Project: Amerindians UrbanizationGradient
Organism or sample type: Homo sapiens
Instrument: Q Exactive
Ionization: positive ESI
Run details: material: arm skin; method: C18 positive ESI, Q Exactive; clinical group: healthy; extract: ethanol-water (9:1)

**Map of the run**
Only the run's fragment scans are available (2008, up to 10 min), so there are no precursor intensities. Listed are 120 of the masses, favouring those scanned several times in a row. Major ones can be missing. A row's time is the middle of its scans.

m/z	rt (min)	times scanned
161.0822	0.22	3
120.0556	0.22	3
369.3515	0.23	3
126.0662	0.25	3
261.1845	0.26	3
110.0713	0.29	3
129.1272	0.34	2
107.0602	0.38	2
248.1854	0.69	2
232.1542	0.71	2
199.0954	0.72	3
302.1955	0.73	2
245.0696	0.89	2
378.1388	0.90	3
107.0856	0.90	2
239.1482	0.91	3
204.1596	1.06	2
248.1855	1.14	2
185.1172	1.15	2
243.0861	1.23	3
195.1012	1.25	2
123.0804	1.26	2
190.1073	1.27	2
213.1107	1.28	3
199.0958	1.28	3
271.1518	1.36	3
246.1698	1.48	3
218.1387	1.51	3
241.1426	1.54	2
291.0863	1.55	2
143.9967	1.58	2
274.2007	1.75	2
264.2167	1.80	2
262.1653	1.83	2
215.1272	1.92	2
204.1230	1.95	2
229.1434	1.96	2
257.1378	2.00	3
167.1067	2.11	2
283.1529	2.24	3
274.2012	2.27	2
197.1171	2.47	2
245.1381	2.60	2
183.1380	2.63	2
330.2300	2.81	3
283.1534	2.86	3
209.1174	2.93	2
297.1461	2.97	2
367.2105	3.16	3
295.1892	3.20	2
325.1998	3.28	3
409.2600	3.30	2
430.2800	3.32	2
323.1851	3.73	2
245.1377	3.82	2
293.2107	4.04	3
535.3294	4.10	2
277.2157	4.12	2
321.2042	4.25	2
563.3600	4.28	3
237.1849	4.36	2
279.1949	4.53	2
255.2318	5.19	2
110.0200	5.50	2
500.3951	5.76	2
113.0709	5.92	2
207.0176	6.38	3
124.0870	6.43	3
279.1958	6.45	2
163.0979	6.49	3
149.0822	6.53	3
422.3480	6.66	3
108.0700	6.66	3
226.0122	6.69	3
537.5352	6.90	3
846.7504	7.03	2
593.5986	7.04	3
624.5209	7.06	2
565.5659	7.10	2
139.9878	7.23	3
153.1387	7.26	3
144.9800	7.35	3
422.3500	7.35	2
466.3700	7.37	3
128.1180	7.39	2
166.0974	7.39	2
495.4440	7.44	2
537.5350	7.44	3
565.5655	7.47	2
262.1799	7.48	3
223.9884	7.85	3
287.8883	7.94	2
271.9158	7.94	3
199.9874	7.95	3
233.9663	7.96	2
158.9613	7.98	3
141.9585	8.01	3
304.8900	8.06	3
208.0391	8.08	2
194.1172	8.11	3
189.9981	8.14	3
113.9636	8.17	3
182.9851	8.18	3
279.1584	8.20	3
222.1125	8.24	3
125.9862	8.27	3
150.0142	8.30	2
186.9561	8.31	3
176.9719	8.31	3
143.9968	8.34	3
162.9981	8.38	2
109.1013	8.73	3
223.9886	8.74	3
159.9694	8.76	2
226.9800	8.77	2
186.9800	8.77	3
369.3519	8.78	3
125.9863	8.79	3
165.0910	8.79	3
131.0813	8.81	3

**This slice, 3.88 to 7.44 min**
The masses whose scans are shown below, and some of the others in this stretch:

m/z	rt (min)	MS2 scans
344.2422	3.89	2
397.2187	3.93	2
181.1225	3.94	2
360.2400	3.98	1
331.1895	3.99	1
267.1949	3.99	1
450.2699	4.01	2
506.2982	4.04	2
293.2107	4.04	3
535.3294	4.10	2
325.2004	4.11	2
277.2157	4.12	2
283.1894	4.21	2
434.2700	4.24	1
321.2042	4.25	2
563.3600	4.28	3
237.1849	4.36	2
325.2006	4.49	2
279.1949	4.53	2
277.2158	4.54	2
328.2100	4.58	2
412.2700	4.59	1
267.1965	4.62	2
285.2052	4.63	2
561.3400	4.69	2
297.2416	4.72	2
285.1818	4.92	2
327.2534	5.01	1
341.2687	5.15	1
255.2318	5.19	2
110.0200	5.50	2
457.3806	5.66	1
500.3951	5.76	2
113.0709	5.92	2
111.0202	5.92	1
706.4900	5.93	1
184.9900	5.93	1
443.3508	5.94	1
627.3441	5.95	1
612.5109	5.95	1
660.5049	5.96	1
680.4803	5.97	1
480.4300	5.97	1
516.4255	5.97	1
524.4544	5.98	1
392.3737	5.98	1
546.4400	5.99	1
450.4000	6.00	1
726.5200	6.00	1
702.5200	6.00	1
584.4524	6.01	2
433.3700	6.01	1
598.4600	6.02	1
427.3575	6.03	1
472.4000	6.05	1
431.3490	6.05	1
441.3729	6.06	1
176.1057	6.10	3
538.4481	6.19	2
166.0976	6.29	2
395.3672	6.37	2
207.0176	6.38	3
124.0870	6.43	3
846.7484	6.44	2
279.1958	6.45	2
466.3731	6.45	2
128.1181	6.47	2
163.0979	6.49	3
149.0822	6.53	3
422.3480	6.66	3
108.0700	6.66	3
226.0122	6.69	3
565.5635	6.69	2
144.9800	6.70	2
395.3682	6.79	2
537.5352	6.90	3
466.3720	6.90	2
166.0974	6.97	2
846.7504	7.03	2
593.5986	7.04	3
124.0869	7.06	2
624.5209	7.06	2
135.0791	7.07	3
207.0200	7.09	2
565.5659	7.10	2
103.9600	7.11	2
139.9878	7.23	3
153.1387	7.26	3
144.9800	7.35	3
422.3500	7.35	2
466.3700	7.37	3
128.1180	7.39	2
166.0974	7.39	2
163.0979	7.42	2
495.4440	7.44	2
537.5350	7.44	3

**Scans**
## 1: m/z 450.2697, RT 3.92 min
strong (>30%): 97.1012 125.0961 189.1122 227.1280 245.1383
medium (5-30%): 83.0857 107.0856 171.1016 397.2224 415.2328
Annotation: Ion formula probably C21H40NO9+.
Peaks:
83.0857 = C6H11+
97.1012 = C7H13+
107.0856 = C8H11+
171.1016 = C9H15O3+
189.1122 = C9H17O4+
227.1280 = C12H19O4+
245.1383 = C12H21O5+
397.2224 = C21H33O7+
415.2328 = C21H35O8+

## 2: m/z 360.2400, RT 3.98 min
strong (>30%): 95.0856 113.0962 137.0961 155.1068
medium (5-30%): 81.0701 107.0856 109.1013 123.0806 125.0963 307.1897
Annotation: Likely formula C18H30O6 ([M+NH4]+, ion C18H34NO6+). (p = 0.97).
Peaks:
81.0701 = C6H9+
95.0856 = C7H11+
107.0856 = C8H11+
109.1013 = C8H13+
113.0962 = C7H13O+
137.0961 = C9H13O+
155.1068 = C9H15O2+
307.1897 = C18H27O4+

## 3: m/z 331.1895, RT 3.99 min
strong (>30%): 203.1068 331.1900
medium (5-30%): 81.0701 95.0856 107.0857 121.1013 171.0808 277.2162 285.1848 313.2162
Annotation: Ion formula C20H27O4+; adduct and structure open. (p = 1.00). Class: Prenol lipids.
Peaks:
81.0701 = C6H9+
95.0856 = C7H11+
107.0857 = C8H11+
171.0808 = C12H11O+
203.1068 = C13H15O2+
285.1848 = C19H25O2+
331.1900 = C20H27O4+ precursor

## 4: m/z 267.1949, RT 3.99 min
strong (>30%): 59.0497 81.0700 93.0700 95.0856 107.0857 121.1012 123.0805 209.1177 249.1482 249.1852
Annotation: Ion formula C16H27O3+; adduct and structure open. (p = 1.00).
Peaks:
59.0497 = C3H7O+
81.0700 = C6H9+
93.0700 = C7H9+
95.0856 = C7H11+
107.0857 = C8H11+
209.1177 = C12H17O3+
249.1852 = C16H25O2+

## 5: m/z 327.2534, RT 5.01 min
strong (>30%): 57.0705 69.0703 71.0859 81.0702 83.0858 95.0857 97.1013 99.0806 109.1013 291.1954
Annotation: Level 3: related to FA 18:1, with +CO2 (+43.9898 Da). (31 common, 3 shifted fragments) Ion C19H35O4+, neutral C19H34O4. Most simply a carboxyl group added, position undetermined. The scaffold is a hypothesis.
Peaks:
57.0705 = C4H9+
69.0703 = C5H9+
71.0859 = C5H11+
81.0702 = C6H9+
83.0858 = C6H11+
95.0857 = C7H11+
97.1013 = C7H13+
99.0806 = C6H11O+
109.1013 = C8H13+

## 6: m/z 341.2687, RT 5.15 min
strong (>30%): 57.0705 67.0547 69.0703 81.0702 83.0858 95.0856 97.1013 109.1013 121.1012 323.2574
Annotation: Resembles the [M+H]+ spectrum of FA 18:1 (m/z 283.2632); the precursor differs by +C2H2O2. 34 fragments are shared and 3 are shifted. That gives C20H36O4 ([M+H]+). The scaffold is a hypothesis.
Peaks:
57.0705 = C4H9+
67.0547 = C5H7+
69.0703 = C5H9+
81.0702 = C6H9+
83.0858 = C6H11+
95.0856 = C7H11+
97.1013 = C7H13+
109.1013 = C8H13+
323.2574 = C20H35O3+

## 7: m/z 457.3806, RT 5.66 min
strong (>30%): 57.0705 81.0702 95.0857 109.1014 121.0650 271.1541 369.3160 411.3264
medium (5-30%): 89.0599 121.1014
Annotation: Small ions: 121.0650 C8H9O+, 109.1014 C8H13+, 95.0857 C7H11+, 89.0599 C4H9O2+, 81.0702 C6H9+, 57.0705 C4H9+.

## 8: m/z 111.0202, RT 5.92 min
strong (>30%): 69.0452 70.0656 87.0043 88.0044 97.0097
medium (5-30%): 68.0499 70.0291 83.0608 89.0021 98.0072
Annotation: Unknown.

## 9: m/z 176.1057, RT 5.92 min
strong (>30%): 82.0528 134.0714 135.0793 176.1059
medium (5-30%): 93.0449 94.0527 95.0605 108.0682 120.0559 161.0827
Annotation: Small ions: 134.0714 C7H8N3+, 120.0559 C6H6N3+.

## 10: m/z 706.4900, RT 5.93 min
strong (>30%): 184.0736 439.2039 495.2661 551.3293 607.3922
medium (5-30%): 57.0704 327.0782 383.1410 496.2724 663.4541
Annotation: Small ions: 57.0704 C4H9+.

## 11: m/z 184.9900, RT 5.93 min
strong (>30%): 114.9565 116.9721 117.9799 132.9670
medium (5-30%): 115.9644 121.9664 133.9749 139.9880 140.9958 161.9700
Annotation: Likely inorganic or metal-containing ion. (p = 0.80)

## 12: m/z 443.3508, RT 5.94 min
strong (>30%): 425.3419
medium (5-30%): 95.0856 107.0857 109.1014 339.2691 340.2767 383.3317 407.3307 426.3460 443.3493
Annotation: Ion formula probably C29H47O3+. A better scan would help confirm this. (p = 0.52).
Peaks:
95.0856 = C7H11+
107.0857 = C8H11+
109.1014 = C8H13+
339.2691 = C24H35O+
340.2767 = C24H36O+•
383.3317 = C27H43O+
407.3307 = C29H43O+
425.3419 = C29H45O2+
443.3493 = C29H47O3+ precursor

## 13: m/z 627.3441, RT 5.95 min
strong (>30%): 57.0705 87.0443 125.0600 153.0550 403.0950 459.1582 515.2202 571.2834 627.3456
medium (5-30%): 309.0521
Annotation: Likely formula C36H51O7P ([M+H]+, ion C36H52O7P+). (p = 0.77).
Peaks:
57.0705 = C4H9+
87.0443 = C4H7O2+
125.0600 = C7H9O2+
153.0550 = C8H9O3+
309.0521 = C14H14O6P+
403.0950 = C20H20O7P+
459.1582 = C24H28O7P+
515.2202 = C28H36O7P+
571.2834 = C32H44O7P+
627.3456 = C36H52O7P+ precursor

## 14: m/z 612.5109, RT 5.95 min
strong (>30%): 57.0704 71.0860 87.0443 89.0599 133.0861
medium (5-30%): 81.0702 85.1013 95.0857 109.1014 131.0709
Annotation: Ion formula probably C36H68NO6+. What was isolated is the M+2 isotope of that ion. (p = 0.53)

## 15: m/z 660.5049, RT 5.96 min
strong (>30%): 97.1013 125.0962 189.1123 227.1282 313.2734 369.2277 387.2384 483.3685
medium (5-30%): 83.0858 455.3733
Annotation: Ion formula probably C36H70NO9+.
Peaks:
83.0858 = C6H11+
97.1013 = C7H13+
189.1123 = C9H17O4+
227.1282 = C12H19O4+
313.2734 = C19H37O3+
387.2384 = C20H35O7+
455.3733 = C27H51O5+
483.3685 = C28H51O6+

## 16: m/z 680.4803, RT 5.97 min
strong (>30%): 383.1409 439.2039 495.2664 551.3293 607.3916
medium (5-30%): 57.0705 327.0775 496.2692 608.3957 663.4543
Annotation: Likely Tris(2,4-di-tert-butylphenyl)phosphate, CC(C)(C)c1ccc(OP(=O)(Oc2ccc(C(C)(C)C)cc2C(C)(C)C)Oc2ccc(C(C)(C)C)cc2C(C)(C)C)c(C(C)(C)C)c1 (C42H63O4P, [M+NH4]+). (p = 0.85). Class: Organic phosphoric acids and derivatives.
Possible structures for C42H63O4P [M+NH4]+ (probability):
Tris(2,4-di-tert-butylphenyl)phosphate, CC(C)(C)c1ccc(OP(=O)(Oc2ccc(C(C)(C)C)cc2C(C)(C)C)Oc2ccc(C(C)(C)C)cc2C(C)(C)C)c(C(C)(C)C)c1: 85%
none of these: 15%
Peaks:
57.0705 = C4H9+ (piece *C(C)(C)C)
327.0775 = C18H16O4P+
383.1409 = C22H24O4P+
439.2039 = C26H32O4P+
495.2664 = C30H40O4P+
551.3293 = C34H48O4P+
607.3916 = C38H56O4P+
663.4543 = C42H64O4P+

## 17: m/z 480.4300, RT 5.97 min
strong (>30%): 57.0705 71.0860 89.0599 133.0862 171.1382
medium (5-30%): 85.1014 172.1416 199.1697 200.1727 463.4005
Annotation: Small ions: 171.1382 C10H19O2+, 89.0599 C4H9O2+, 85.1014 C6H13+, 71.0860 C5H11+, 57.0705 C4H9+.

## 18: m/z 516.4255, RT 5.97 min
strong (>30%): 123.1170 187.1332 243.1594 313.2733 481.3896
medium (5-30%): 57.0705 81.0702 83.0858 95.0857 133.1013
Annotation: Ion formula probably C29H58NO6+.
Peaks:
57.0705 = C4H9+
81.0702 = C6H9+
83.0858 = C6H11+
95.0857 = C7H11+
123.1170 = C9H15+
187.1332 = C10H19O3+
243.1594 = C13H23O4+
313.2733 = C19H37O3+
481.3896 = C29H53O5+

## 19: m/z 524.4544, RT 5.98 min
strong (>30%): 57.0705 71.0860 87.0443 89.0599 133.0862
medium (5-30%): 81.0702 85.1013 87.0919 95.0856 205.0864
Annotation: Ion formula probably C28H62NO7+. (p = 0.54).
Possible structures for C28H58O7 [M+NH4]+ (probability):
CCCCCCCCCCCCCCCCOCCOCCOCCOCCOCCOCCO: 44%
none of these: 56%
Peaks:
57.0705 = C4H9+
71.0860 = C5H11+
81.0702 = C6H9+
85.1013 = C6H13+
87.0443 = C4H7O2+
95.0856 = C7H11+

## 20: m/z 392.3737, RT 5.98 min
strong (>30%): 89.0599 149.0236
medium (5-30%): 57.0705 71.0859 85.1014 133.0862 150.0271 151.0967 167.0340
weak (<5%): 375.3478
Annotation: Ion formula C22H50NO4+; adduct and structure open.

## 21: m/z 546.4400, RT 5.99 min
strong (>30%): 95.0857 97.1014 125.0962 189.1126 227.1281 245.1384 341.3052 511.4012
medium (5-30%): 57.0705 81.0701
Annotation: Likely formula C30H56O7 ([M+NH4]+, ion C30H60NO7+). (p = 0.97). Class: Glycerolipids.
Peaks:
57.0705 = C4H9+
81.0701 = C6H9+
95.0857 = C7H11+
97.1014 = C7H13+
189.1126 = C9H17O4+
227.1281 = C12H19O4+
245.1384 = C12H21O5+
341.3052 = C21H41O3+
511.4012 = C30H55O6+

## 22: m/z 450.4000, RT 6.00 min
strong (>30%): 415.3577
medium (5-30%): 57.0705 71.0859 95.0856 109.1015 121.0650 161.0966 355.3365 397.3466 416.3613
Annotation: Small ions: 121.0650 C8H9O+, 109.1015 C8H13+, 95.0856 C7H11+, 71.0859 C5H11+, 57.0705 C4H9+.

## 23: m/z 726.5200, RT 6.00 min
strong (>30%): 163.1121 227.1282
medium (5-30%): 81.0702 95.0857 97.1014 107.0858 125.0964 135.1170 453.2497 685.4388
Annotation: Likely formula C40H68O10 ([M+NH4]+, ion C40H72NO10+). (p = 0.80).
Peaks:
81.0702 = C6H9+
95.0857 = C7H11+
97.1014 = C7H13+
107.0858 = C8H11+
135.1170 = C10H15+
163.1121 = C11H15O+
227.1282 = C12H19O4+
453.2497 = C24H37O8+

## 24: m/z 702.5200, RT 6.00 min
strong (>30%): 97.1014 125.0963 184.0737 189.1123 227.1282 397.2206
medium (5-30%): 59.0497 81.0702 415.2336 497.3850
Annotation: Small ions: 97.1014 C7H13+, 81.0702 C6H9+, 59.0497 C3H7O+.

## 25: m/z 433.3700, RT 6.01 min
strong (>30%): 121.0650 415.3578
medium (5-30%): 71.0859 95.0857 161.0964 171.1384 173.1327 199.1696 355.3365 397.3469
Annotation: Ion formula probably C28H49O3+. This ion alone may not settle the call. (p = 0.57).
Peaks:
71.0859 = C5H11+
95.0857 = C7H11+
121.0650 = C8H9O+
161.0964 = C11H13O+
171.1384 = C10H19O2+
173.1327 = C13H17+
199.1696 = C12H23O2+
355.3365 = C26H43+
397.3469 = C28H45O+
415.3578 = C28H47O2+

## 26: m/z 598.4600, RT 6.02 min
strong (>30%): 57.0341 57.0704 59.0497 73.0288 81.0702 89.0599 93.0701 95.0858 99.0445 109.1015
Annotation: Small ions: 109.1015 C8H13+, 99.0445 C5H7O2+, 95.0858 C7H11+, 93.0701 C7H9+, 89.0599 C4H9O2+, 81.0702 C6H9+, 73.0288 C3H5O2+, 59.0497 C3H7O+, 57.0704 C4H9+, 57.0341 C3H5O+.

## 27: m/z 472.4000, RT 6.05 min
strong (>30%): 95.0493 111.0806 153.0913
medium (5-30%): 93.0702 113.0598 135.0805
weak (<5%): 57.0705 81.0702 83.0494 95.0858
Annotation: Ion formula probably C27H54NO5+. A better scan would help confirm this. (p = 0.75).
Peaks:
83.0494 = C5H7O+
93.0702 = C7H9+
95.0493 = C6H7O+
111.0806 = C7H11O+
113.0598 = C6H9O2+
153.0913 = C9H13O2+

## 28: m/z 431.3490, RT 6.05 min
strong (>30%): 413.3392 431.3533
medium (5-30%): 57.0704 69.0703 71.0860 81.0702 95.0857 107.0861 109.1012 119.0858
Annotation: Likely formula C28H46O3 ([M+H]+, ion C28H47O3+). (p = 0.76).
Peaks:
57.0704 = C4H9+
69.0703 = C5H9+
71.0860 = C5H11+
81.0702 = C6H9+
95.0857 = C7H11+
107.0861 = C8H11+
109.1012 = C8H13+
119.0858 = C9H11+
431.3533 = C28H47O3+ precursor

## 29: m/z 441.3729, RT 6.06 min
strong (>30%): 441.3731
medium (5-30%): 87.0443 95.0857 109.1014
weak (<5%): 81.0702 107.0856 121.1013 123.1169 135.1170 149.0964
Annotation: Likely formula C30H48O2 ([M+H]+, ion C30H49O2+). (p = 0.96). Class: Prenol lipids.
Possible structures for C30H48O2 [M+H]+ (probability):
11-oxo-beta-amyrin, CC1(C)CCC2(C)CCC3(C)C(=CC(=O)C4C5(C)CCC(O)C(C)(C)C5CCC43C)C2C1: 28%
11-oxo-alpha-amyrin, CC1CCC2(C)CCC3(C)C(=CC(=O)C4C5(C)CCC(O)C(C)(C)C5CCC43C)C2C1C: 17%
none of these: 55%
Peaks:
81.0702 = C6H9+
87.0443 = C4H7O2+
95.0857 = C7H11+
107.0856 = C8H11+
109.1014 = C8H13+
123.1169 = C9H15+
135.1170 = C10H15+
149.0964 = C10H13O+
441.3731 = C30H49O2+ precursor

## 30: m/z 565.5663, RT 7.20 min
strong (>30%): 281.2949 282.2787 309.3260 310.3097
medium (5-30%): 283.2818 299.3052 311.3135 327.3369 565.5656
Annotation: Likely N-[2-(hexadecanoylamino)ethyl]octadecanamide, CCCCCCCCCCCCCCCCCC(=O)NCCNC(=O)CCCCCCCCCCCCCCC or a close isomer (C36H72N2O2, [M+H]+). (p = 0.73). Class: Fatty Acyls.
Peaks:
281.2949 = C18H37N2+
282.2787 = C18H36NO+
299.3052 = C18H39N2O+
309.3260 = C20H41N2+
310.3097 = C20H40NO+
327.3369 = C20H43N2O+
565.5656 = C36H73N2O2+ precursor

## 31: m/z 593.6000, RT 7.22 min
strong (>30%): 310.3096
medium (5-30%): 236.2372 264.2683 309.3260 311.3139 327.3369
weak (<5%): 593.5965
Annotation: Likely CCCCCCCCCCCCCCCCCC(=O)NCCNC(=O)CCCCCCCCCCCCCCCCC or a close isomer (C38H76N2O2, [M+H]+). (p = 0.75). Class: Fatty Acyls.
Peaks:
236.2372 = C16H30N+
264.2683 = C18H34N+
309.3260 = C20H41N2+
310.3096 = C20H40NO+
327.3369 = C20H43N2O+
593.5965 = C38H77N2O2+ precursor

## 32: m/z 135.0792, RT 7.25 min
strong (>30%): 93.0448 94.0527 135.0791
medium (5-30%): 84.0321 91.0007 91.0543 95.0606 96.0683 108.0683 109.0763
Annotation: Mass differences fit HCN to 108.0683. Small ions: 95.0606 C5H7N2+, 93.0448 C5H5N2+, 91.0543 C7H7+.

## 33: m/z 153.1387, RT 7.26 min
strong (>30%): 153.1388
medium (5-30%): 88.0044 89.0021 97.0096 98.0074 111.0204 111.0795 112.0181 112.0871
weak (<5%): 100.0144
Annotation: Ion formula probably C9H17N2+. This ion alone may not settle the call.

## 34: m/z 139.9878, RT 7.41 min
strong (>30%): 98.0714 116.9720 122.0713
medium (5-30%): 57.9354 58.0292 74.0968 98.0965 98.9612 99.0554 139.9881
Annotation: Probably not a sample metabolite as such: nickel adduct ion, NiC4H6N2+. (p = 0.60)

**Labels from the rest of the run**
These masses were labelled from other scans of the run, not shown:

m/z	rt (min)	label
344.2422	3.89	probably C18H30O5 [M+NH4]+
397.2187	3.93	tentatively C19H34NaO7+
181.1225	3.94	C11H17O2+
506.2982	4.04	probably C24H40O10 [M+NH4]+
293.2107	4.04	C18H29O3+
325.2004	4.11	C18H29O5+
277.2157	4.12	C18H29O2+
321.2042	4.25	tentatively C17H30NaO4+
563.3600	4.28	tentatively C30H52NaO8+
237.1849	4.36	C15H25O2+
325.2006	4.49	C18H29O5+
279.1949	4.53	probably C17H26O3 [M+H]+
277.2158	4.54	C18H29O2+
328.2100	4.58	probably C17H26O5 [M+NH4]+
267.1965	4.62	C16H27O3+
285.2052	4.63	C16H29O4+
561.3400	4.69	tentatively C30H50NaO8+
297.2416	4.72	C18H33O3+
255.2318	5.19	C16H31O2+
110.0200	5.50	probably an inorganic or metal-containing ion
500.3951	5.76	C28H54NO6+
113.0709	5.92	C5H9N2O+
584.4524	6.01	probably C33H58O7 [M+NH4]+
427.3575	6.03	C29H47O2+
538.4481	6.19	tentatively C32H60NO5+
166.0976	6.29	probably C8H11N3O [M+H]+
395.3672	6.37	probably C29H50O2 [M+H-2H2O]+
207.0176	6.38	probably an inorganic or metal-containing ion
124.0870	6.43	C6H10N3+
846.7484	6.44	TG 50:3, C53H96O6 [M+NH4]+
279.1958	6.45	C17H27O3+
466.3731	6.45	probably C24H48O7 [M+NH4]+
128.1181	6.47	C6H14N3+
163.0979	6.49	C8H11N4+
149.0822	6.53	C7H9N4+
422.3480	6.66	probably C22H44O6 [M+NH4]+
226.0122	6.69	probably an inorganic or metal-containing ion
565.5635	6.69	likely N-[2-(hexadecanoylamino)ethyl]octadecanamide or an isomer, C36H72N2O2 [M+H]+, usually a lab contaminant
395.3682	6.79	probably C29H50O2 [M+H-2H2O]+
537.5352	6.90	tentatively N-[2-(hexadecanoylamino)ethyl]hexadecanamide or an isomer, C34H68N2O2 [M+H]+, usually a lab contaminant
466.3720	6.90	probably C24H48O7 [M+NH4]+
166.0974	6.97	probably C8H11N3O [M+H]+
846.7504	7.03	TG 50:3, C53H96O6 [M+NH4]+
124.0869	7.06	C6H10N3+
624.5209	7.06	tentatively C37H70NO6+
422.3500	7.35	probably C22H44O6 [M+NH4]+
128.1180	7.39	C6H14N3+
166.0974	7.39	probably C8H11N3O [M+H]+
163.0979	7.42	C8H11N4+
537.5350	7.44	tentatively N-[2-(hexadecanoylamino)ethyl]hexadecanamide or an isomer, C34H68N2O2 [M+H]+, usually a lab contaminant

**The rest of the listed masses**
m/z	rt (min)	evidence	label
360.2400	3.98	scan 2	probably C18H30O6 [M+NH4]+
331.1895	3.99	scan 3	C20H27O4+
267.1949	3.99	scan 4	C16H27O3+
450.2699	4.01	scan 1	tentatively C21H40NO9+
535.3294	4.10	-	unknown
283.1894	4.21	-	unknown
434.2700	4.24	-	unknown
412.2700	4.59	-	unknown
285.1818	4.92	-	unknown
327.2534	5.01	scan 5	C19H35O4+
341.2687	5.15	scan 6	probably C20H36O4 [M+H]+
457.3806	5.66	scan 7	unknown
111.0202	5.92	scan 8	unknown
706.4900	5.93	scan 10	unknown
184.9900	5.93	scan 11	probably an inorganic or metal-containing ion
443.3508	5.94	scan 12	tentatively C29H47O3+
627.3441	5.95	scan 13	probably C36H51O7P [M+H]+
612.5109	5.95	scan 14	perhaps an isotope peak of C36H68NO6+
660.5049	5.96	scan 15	tentatively C36H70NO9+
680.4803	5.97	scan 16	likely Tris(2,4-di-tert-butylphenyl)phosphate, C42H63O4P [M+NH4]+, usually a lab contaminant
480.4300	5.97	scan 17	unknown
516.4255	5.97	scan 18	tentatively C29H58NO6+
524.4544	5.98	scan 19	tentatively C28H62NO7+
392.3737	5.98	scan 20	probably C22H50NO4+
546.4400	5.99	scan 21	probably C30H56O7 [M+NH4]+
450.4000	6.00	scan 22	unknown
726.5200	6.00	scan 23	probably C40H68O10 [M+NH4]+
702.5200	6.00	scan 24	unknown
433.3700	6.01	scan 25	tentatively C28H49O3+
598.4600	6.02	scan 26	unknown
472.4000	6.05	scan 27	tentatively C27H54NO5+
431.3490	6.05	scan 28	probably C28H46O3 [M+H]+
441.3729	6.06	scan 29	probably C30H48O2 [M+H]+
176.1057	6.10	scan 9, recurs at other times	unknown (perhaps background, or a peak's tail)
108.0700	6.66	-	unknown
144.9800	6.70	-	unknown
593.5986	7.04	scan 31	likely CCCCCCCCCCCCCCCCCC(=O)NCCNC(=O)CCCCCCCCCCCCCCCCC or an isomer, C38H76N2O2 [M+H]+, usually a lab contaminant
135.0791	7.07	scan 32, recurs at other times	unknown (perhaps background, or a peak's tail)
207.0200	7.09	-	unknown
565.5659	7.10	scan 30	likely N-[2-(hexadecanoylamino)ethyl]octadecanamide or an isomer, C36H72N2O2 [M+H]+, usually a lab contaminant
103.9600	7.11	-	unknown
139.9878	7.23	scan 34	probably a nickel adduct ion
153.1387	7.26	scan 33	tentatively C9H17N2+
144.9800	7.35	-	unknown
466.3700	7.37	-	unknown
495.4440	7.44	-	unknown